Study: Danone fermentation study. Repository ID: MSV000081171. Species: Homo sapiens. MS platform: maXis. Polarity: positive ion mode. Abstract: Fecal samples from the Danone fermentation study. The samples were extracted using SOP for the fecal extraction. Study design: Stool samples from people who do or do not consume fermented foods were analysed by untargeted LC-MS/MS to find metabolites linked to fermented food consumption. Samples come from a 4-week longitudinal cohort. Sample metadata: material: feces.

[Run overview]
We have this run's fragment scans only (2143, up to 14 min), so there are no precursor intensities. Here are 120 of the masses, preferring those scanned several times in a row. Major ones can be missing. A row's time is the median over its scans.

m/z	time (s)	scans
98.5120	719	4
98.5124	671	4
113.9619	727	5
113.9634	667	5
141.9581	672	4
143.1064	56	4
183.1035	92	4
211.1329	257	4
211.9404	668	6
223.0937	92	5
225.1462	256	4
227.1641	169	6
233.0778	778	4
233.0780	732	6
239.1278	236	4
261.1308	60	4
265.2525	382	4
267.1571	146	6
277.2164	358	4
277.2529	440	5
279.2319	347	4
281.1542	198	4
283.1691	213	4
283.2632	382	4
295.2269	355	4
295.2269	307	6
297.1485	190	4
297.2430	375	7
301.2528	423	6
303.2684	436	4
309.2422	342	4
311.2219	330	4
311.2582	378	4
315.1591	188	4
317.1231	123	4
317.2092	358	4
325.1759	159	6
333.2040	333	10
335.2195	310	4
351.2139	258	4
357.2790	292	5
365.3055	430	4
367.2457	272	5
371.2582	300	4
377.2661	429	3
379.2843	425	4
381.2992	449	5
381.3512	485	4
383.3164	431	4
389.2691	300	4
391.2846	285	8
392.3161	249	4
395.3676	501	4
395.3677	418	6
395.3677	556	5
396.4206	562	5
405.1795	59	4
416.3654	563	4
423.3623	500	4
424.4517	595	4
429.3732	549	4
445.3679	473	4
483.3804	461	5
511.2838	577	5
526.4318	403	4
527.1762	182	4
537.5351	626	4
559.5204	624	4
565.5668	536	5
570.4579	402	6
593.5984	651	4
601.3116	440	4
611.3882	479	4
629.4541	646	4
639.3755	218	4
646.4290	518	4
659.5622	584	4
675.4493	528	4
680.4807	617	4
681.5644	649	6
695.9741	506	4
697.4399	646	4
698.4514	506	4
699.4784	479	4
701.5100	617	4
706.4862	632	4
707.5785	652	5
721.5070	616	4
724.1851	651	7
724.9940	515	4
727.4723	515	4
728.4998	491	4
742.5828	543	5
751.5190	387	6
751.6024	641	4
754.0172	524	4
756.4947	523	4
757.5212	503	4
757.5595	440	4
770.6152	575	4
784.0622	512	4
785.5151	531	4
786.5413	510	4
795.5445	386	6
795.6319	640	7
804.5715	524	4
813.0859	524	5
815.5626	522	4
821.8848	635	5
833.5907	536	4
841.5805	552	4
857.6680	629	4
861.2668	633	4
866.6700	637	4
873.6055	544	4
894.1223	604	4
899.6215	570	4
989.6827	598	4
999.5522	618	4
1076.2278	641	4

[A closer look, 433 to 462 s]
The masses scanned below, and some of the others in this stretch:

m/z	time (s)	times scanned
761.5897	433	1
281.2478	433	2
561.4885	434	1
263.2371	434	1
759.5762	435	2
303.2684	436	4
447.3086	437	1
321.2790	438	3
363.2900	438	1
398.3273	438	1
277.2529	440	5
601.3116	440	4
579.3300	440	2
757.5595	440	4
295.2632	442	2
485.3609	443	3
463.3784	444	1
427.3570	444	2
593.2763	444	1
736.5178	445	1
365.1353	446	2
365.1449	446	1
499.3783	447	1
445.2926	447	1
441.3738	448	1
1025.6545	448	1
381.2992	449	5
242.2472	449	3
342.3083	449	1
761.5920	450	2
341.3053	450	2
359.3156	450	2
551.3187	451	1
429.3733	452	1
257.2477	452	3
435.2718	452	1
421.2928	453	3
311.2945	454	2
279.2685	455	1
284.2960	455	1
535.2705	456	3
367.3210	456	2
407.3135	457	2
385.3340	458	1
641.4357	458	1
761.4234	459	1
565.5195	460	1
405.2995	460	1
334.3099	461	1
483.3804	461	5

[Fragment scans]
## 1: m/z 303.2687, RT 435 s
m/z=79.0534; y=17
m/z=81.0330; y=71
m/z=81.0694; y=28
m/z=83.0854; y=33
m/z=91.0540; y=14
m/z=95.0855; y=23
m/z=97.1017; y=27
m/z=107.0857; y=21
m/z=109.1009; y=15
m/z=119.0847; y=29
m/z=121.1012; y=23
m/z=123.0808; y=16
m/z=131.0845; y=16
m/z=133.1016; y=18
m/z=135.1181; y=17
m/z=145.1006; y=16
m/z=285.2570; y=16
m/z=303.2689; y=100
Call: The ion is C21H35O+.
Possible structures for C21H34O [M+H]+ (probability): 2-[(8Z,11Z)-heptadeca-8,11-dienyl]furan, CCCCCC=CCC=CCCCCCCCc1ccco1 (0.11); other (0.89)
Peak formulas, by exact mass: 79.0534: C6H7+; 81.0330: C5H5O+; 81.0694: C6H9+; 83.0854: C6H11+; 91.0540: C7H7+; 95.0855: C7H11+; 97.1017: C7H13+; 107.0857: C8H11+; 109.1009: C8H13+; 119.0847: C9H11+; 121.1012: C9H13+; 123.0808: C8H11O+; 133.1016: C10H13+; 145.1006: C11H13+; 285.2570: C21H33+ (loss of H2O); 303.2689: C21H35O+ precursor

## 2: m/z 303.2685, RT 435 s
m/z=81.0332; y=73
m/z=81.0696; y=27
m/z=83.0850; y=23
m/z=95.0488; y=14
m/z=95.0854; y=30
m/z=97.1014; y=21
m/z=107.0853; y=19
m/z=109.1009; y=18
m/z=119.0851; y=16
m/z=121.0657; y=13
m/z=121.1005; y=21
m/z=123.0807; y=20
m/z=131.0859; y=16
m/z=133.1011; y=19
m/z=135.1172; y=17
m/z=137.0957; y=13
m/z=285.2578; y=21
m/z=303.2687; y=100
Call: The ion is C21H35O+.
Peak formulas, by exact mass: 81.0332: C5H5O+; 81.0696: C6H9+; 83.0850: C6H11+; 95.0488: C6H7O+; 95.0854: C7H11+; 97.1014: C7H13+; 107.0853: C8H11+; 109.1009: C8H13+; 119.0851: C9H11+; 121.0657: C8H9O+; 121.1005: C9H13+; 123.0807: C8H11O+; 131.0859: C10H11+; 133.1011: C10H13+; 135.1172: C10H15+; 137.0957: C9H13O+; 285.2578: C21H33+ (loss of H2O); 303.2687: C21H35O+ precursor

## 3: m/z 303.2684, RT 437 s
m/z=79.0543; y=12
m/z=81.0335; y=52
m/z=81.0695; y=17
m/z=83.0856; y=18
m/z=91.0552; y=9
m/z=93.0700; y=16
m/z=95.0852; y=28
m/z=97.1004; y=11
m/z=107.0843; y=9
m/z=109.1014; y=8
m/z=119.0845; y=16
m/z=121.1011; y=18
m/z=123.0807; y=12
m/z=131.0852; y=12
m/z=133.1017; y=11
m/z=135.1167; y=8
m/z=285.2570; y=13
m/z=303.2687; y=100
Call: The ion is C21H35O+.
Peak formulas, by exact mass: 79.0543: C6H7+; 81.0335: C5H5O+; 81.0695: C6H9+; 83.0856: C6H11+; 91.0552: C7H7+; 93.0700: C7H9+; 95.0852: C7H11+; 97.1004: C7H13+; 109.1014: C8H13+; 121.1011: C9H13+; 123.0807: C8H11O+; 131.0852: C10H11+; 133.1017: C10H13+; 135.1167: C10H15+; 285.2570: C21H33+ (loss of H2O); 303.2687: C21H35O+ precursor

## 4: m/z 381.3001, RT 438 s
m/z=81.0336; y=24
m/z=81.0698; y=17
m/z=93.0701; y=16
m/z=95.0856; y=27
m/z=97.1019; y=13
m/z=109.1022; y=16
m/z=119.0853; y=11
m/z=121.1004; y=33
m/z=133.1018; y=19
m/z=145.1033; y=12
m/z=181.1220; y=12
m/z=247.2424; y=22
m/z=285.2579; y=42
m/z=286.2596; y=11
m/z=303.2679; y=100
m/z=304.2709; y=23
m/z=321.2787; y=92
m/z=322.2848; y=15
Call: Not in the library, but it fragments like 1-Naphthalenepentanoic acid, decahydro-5-(methoxycarbonyl)-beta,5,8a-trimethyl-2-methylene- (C=C1CCC2C(C)(C(=O)OC)CCCC2(C)C1CCC(C)CC(=O)O) offset by +30.0470 = +C2H6. Ion C23H41O4+, neutral C23H40O4. The formula is firmer than the structure.
Peak formulas, by exact mass: 81.0698: C6H9+; 93.0701: C7H9+; 95.0856: C7H11+; 97.1019: C7H13+; 119.0853: C9H11+; 121.1004: C9H13+; 133.1018: C10H13+; 181.1220: C11H17O2+; 285.2579: C21H33+; 303.2679: C21H35O+ (loss of C2H6O3); 321.2787: C21H37O2+ (loss of C2H4O2)

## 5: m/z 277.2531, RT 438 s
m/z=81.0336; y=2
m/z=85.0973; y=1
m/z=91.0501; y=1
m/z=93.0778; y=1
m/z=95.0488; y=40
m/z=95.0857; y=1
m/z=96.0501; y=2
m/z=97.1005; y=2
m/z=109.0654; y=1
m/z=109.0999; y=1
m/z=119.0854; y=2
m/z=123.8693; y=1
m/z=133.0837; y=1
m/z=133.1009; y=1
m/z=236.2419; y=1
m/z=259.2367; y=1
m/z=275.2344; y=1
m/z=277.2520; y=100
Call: The ion is C19H33O+.
Possible structures for C19H32O [M+H]+ (probability): 2-pentadec-14-enylfuran, C=CCCCCCCCCCCCCCc1ccco1 (0.11); other (0.89)
Peak formulas, by exact mass: 81.0336: C5H5O+; 95.0488: C6H7O+; 97.1005: C7H13+; 119.0854: C9H11+; 277.2520: C19H33O+ precursor

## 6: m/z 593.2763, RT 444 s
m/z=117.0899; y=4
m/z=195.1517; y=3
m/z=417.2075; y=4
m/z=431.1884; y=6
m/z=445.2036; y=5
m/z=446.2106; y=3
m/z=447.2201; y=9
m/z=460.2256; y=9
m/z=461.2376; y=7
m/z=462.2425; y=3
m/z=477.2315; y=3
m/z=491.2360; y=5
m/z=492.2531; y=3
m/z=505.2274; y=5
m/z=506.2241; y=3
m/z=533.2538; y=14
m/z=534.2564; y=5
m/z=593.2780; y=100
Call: Tentative composition C35H37N4O5+. Class: Tetrapyrroles and derivatives.
Peak formulas, by exact mass: 446.2106: C31H28NO2+; 447.2201: C31H29NO2+•; 477.2315: C32H31NO3+•; 492.2531: C33H34NO3+; 533.2538: C33H33N4O3+ (loss of C2H4O2); 593.2780: C35H37N4O5+ precursor

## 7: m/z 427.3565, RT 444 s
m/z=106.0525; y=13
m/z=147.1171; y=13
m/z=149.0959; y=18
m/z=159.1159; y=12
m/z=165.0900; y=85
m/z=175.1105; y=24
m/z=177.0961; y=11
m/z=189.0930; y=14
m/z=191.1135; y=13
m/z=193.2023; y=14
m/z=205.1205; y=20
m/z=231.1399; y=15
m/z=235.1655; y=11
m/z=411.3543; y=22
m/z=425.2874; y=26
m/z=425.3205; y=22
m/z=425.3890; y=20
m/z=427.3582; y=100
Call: Tentative composition C29H47O2+.

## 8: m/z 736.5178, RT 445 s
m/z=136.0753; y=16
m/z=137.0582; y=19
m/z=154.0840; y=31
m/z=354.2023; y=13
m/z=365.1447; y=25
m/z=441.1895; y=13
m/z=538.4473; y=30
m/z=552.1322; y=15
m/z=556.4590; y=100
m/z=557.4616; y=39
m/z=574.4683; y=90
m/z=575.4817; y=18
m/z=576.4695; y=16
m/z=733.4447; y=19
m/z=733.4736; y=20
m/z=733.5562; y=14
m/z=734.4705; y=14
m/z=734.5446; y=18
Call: The ion is C36H75NNaO12+. Another ion of the same compound would help confirm this.

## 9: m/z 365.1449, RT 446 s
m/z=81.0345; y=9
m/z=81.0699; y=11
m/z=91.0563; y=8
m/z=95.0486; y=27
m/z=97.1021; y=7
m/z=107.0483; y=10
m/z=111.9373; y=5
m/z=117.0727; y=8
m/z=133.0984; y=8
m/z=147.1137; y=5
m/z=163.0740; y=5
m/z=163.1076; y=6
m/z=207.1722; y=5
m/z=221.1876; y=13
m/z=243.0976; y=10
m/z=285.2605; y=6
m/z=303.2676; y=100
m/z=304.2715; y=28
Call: Small ions: 163.1076 C6H15N2O3+, 81.0699 C6H9+.

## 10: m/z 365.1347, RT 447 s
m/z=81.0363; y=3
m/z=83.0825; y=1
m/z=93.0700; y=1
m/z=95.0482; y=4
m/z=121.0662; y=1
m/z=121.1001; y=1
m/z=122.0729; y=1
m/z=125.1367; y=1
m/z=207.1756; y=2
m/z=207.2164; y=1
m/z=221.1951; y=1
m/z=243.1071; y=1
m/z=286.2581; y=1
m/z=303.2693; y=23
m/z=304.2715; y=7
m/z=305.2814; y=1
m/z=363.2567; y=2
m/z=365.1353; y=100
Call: Tentative composition C20H22NaO5+. This scan alone may not settle the call.

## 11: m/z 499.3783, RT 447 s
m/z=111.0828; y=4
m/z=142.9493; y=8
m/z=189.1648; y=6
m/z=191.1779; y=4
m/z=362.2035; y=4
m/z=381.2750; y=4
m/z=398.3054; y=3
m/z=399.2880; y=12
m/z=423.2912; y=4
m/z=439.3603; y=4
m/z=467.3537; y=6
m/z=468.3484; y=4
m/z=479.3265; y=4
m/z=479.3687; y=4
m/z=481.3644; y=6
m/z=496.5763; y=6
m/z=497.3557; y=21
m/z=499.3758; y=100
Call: Tentative composition C32H51O4+.

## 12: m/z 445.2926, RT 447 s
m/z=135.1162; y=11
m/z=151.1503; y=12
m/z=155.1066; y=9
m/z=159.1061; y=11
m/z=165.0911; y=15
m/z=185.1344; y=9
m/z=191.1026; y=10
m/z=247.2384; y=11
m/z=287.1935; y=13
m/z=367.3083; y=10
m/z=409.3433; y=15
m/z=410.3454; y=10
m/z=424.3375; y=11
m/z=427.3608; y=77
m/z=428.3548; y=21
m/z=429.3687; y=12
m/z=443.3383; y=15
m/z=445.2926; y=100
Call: Small ions: 155.1066 C9H15O2+, 135.1162 C10H15+.

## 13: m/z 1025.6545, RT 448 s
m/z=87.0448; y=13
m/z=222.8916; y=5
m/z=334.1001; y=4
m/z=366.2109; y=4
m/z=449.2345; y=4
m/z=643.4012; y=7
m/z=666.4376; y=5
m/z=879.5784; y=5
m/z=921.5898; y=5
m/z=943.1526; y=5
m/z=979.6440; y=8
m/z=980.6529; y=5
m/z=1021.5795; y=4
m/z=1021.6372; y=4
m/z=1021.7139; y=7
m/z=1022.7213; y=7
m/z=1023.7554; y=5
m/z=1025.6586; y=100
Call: Unassigned.

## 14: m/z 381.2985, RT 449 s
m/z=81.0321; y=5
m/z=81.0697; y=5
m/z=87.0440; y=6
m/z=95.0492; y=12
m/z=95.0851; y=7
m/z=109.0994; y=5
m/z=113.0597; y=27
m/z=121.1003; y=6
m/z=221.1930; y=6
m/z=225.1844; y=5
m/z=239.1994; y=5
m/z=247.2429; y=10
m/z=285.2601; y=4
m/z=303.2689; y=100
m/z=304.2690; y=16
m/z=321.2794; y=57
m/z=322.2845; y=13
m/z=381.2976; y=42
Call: Tentative composition C23H41O4+. This scan alone may not settle the call.
Peak formulas, by exact mass: 81.0697: C6H9+; 87.0440: C4H7O2+; 95.0492: C6H7O+; 95.0851: C7H11+; 113.0597: C6H9O2+; 121.1003: C9H13+; 225.1844: C14H25O2+; 247.2429: C18H31+; 303.2689: C21H35O+ (loss of C2H6O3); 321.2794: C21H37O2+ (loss of C2H4O2); 381.2976: C23H41O4+ precursor

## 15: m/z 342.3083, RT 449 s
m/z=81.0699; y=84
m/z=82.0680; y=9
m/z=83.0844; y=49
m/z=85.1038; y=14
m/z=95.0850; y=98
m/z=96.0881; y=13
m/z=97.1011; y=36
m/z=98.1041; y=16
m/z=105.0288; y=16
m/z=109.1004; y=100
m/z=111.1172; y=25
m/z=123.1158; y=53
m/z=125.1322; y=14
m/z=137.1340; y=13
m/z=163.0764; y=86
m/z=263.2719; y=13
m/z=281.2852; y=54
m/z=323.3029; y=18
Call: The ion is C21H41O3+. The selected precursor is its M+1 isotope peak.

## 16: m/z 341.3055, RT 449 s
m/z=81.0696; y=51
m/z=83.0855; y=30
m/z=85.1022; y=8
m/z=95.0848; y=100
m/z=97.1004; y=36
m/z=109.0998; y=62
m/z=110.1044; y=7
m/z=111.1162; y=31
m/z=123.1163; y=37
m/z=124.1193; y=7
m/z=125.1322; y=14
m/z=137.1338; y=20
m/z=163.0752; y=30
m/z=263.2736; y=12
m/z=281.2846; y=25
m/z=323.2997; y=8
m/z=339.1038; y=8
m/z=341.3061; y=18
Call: The ion is C21H41O3+.
Peak formulas, by exact mass: 81.0696: C6H9+; 83.0855: C6H11+; 95.0848: C7H11+; 97.1004: C7H13+; 111.1162: C8H15+; 123.1163: C9H15+; 125.1322: C9H17+; 263.2736: C19H35+ (loss of C2H6O3); 281.2846: C19H37O+ (loss of C2H4O2); 341.3061: C21H41O3+ precursor

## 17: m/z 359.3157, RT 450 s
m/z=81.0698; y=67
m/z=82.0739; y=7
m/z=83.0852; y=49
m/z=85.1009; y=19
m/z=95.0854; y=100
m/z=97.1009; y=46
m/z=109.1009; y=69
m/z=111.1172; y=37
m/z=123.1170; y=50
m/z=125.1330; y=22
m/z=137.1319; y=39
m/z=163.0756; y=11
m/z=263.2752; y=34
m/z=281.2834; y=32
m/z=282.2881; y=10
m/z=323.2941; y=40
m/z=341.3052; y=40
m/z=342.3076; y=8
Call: C21H43O4+; most likely C21H42O4 as [M+H]+. No structure assigned. Class: Fatty Acyls.
Possible structures for C21H42O4 [M+H]+ (probability): CCCCCCCCCCCCCCCC(O)CC(O)COC(C)=O (in silico) (0.15); other (0.85)
Peak formulas, by exact mass: 81.0698: C6H9+; 83.0852: C6H11+; 85.1009: C6H13+; 95.0854: C7H11+; 97.1009: C7H13+; 109.1009: C8H13+; 111.1172: C8H15+; 123.1170: C9H15+; 125.1330: C9H17+; 137.1319: C10H17+; 281.2834: C19H37O+ (loss of C2H6O3); 323.2941: C21H39O2+ (loss of 2 H2O); 341.3052: C21H41O3+ (loss of H2O)

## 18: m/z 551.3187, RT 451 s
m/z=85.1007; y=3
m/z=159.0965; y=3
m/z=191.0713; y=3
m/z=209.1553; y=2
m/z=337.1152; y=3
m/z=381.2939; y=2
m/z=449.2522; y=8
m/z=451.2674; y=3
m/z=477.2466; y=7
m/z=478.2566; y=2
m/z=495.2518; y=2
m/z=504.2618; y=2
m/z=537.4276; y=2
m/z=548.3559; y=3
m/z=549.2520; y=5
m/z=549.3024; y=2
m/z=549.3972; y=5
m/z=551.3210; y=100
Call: Tentative composition C28H48NaO9+. Another ion of the same compound would help confirm this.

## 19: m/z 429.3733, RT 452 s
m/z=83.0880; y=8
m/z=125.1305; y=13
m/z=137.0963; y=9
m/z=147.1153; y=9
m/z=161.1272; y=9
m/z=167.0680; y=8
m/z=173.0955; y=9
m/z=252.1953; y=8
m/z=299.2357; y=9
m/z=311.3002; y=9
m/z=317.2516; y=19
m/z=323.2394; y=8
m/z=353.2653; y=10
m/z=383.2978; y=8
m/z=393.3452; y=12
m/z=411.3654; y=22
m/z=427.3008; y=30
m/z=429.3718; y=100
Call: Tentative composition C29H49O2+.

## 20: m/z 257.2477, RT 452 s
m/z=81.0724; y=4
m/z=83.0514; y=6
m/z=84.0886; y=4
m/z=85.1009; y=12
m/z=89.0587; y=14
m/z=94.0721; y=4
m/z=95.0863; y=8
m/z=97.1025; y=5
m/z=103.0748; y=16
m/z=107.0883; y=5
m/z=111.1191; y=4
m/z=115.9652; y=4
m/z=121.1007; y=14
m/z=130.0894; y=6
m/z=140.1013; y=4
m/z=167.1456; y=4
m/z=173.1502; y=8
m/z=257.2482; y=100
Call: The ion is C16H33O2+.

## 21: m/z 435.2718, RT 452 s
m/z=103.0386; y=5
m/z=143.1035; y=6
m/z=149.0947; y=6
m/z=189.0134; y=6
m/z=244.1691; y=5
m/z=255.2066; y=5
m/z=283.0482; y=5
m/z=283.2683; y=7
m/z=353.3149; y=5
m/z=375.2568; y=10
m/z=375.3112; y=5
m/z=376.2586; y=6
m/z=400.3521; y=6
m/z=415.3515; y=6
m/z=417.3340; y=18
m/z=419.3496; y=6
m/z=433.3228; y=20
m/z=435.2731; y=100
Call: Tentative composition C23H40NaO6+. This spectrum alone may not be enough to confirm it.

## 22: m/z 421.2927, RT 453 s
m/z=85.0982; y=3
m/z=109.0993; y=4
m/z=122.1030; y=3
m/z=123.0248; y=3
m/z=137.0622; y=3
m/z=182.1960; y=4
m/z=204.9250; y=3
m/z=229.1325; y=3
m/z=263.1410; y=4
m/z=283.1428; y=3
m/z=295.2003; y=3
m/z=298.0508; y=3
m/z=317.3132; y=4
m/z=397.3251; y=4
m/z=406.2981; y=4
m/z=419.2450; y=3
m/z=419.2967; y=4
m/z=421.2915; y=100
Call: Tentative composition C23H42NaO5+. Another ion of the same compound would help confirm this.

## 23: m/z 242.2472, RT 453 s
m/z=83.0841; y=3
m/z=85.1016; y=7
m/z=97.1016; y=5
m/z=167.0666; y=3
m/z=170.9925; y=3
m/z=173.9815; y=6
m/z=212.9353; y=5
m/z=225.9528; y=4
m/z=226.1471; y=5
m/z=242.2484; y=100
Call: Tentative composition C15H32NO+.

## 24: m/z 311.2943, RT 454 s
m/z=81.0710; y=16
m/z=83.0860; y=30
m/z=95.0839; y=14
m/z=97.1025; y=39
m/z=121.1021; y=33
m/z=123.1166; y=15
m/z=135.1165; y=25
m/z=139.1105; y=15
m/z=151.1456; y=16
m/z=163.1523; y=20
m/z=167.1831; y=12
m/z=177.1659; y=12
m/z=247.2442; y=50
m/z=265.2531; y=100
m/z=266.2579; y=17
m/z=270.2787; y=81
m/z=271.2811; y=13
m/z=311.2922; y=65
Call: Precursor loses C2H6O to 265.2531. Small ions: 123.1166 C9H15+, 83.0860 C6H11+.

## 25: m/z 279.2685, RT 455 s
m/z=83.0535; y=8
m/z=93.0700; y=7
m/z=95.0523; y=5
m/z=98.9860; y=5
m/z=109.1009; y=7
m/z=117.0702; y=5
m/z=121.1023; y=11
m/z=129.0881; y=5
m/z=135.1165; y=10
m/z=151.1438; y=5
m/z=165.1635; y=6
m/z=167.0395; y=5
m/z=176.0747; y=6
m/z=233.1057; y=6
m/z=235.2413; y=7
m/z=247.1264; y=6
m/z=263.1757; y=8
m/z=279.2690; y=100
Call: The ion is C19H35O+. This scan alone may not settle the call.

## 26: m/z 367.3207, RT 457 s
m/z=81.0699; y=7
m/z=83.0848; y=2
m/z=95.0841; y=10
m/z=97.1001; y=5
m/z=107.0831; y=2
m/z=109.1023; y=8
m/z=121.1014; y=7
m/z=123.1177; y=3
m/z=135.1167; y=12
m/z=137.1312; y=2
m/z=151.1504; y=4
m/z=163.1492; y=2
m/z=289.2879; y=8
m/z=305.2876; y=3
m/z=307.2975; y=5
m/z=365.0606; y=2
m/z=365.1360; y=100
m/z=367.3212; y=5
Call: Tentative composition C23H43O3+. Another ion of the same compound would help confirm this. Some main peaks are unassigned, so the spectrum may be mixed.

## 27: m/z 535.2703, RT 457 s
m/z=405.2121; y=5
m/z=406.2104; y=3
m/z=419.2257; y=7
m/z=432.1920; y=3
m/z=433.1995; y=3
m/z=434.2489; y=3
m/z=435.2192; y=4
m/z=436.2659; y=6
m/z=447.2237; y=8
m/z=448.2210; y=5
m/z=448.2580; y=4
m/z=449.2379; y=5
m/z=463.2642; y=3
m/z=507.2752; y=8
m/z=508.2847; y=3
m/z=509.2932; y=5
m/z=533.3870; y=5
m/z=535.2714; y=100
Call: Precursor loses CO to 507.2752.

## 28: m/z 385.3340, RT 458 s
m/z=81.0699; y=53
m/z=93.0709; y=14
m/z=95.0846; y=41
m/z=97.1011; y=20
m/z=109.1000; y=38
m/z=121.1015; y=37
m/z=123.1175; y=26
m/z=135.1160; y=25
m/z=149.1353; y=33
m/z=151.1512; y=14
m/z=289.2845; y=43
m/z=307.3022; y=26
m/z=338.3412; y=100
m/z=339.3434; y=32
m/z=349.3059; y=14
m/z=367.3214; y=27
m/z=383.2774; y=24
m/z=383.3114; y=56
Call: Small ions: 123.1175 C9H15+, 121.1015 C9H13+, 97.1011 C7H13+, 81.0699 C6H9+.

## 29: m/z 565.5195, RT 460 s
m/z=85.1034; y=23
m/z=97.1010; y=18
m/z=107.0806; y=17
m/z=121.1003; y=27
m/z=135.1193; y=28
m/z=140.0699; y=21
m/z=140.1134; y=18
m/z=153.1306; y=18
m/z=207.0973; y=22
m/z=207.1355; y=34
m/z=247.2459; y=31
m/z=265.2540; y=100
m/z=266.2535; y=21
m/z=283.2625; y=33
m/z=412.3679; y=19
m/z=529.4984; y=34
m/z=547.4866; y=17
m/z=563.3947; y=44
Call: Tentative composition C36H69O4+.

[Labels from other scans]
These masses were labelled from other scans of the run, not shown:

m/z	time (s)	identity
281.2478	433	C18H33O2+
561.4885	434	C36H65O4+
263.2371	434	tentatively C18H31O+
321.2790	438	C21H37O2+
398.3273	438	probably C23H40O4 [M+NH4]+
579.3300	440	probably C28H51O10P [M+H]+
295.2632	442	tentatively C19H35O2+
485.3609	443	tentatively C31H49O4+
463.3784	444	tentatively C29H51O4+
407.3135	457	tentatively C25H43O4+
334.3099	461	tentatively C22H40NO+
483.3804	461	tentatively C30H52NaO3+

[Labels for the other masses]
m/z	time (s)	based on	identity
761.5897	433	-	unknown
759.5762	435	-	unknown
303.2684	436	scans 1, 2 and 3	C21H35O+
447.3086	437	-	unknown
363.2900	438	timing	probably [M+H-H2O]+ of the molecule that gives 398.3273 (C23H40O4)
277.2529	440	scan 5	C19H33O+
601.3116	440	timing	probably [M+Na]+ of the molecule that gives 579.3300 (C28H51O10P)
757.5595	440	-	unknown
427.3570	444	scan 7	tentatively C29H47O2+
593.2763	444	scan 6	tentatively C35H37N4O5+
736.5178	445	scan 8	probably C36H75NNaO12+
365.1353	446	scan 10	tentatively C20H22NaO5+
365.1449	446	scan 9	unknown
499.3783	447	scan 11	tentatively C32H51O4+
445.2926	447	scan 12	unknown
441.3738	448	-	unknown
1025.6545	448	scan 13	unknown
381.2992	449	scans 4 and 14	C23H41O4+
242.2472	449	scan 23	tentatively C15H32NO+
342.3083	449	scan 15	perhaps an isotope peak of C21H41O3+
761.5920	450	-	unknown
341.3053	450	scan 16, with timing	probably [M+H-H2O]+ of the molecule that gives 359.3156 (C21H42O4)
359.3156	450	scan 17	probably C21H42O4 [M+H]+
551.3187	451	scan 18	tentatively C28H48NaO9+
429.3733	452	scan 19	tentatively C29H49O2+
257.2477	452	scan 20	probably C16H33O2+
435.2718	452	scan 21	tentatively C23H40NaO6+
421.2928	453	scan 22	tentatively C23H42NaO5+
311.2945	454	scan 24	unknown
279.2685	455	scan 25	probably C19H35O+
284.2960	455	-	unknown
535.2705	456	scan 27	unknown
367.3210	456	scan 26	tentatively C23H43O3+ (the spectrum may be mixed)
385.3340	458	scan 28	unknown
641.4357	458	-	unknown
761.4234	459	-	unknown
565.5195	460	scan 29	tentatively C36H69O4+
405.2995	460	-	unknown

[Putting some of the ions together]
- At 438 s, 2 masses probably come from one molecule, C23H40O4: 398.3273 [M+NH4]+ and 363.2900 [M+H-H2O]+.
- At 440 s, 2 masses probably come from one molecule, C28H51O10P: 579.3300 [M+H]+ and 601.3116 [M+Na]+.
- At 450 s, 2 masses probably come from one molecule, C21H42O4: 359.3156 [M+H]+ and 341.3053 [M+H-H2O]+.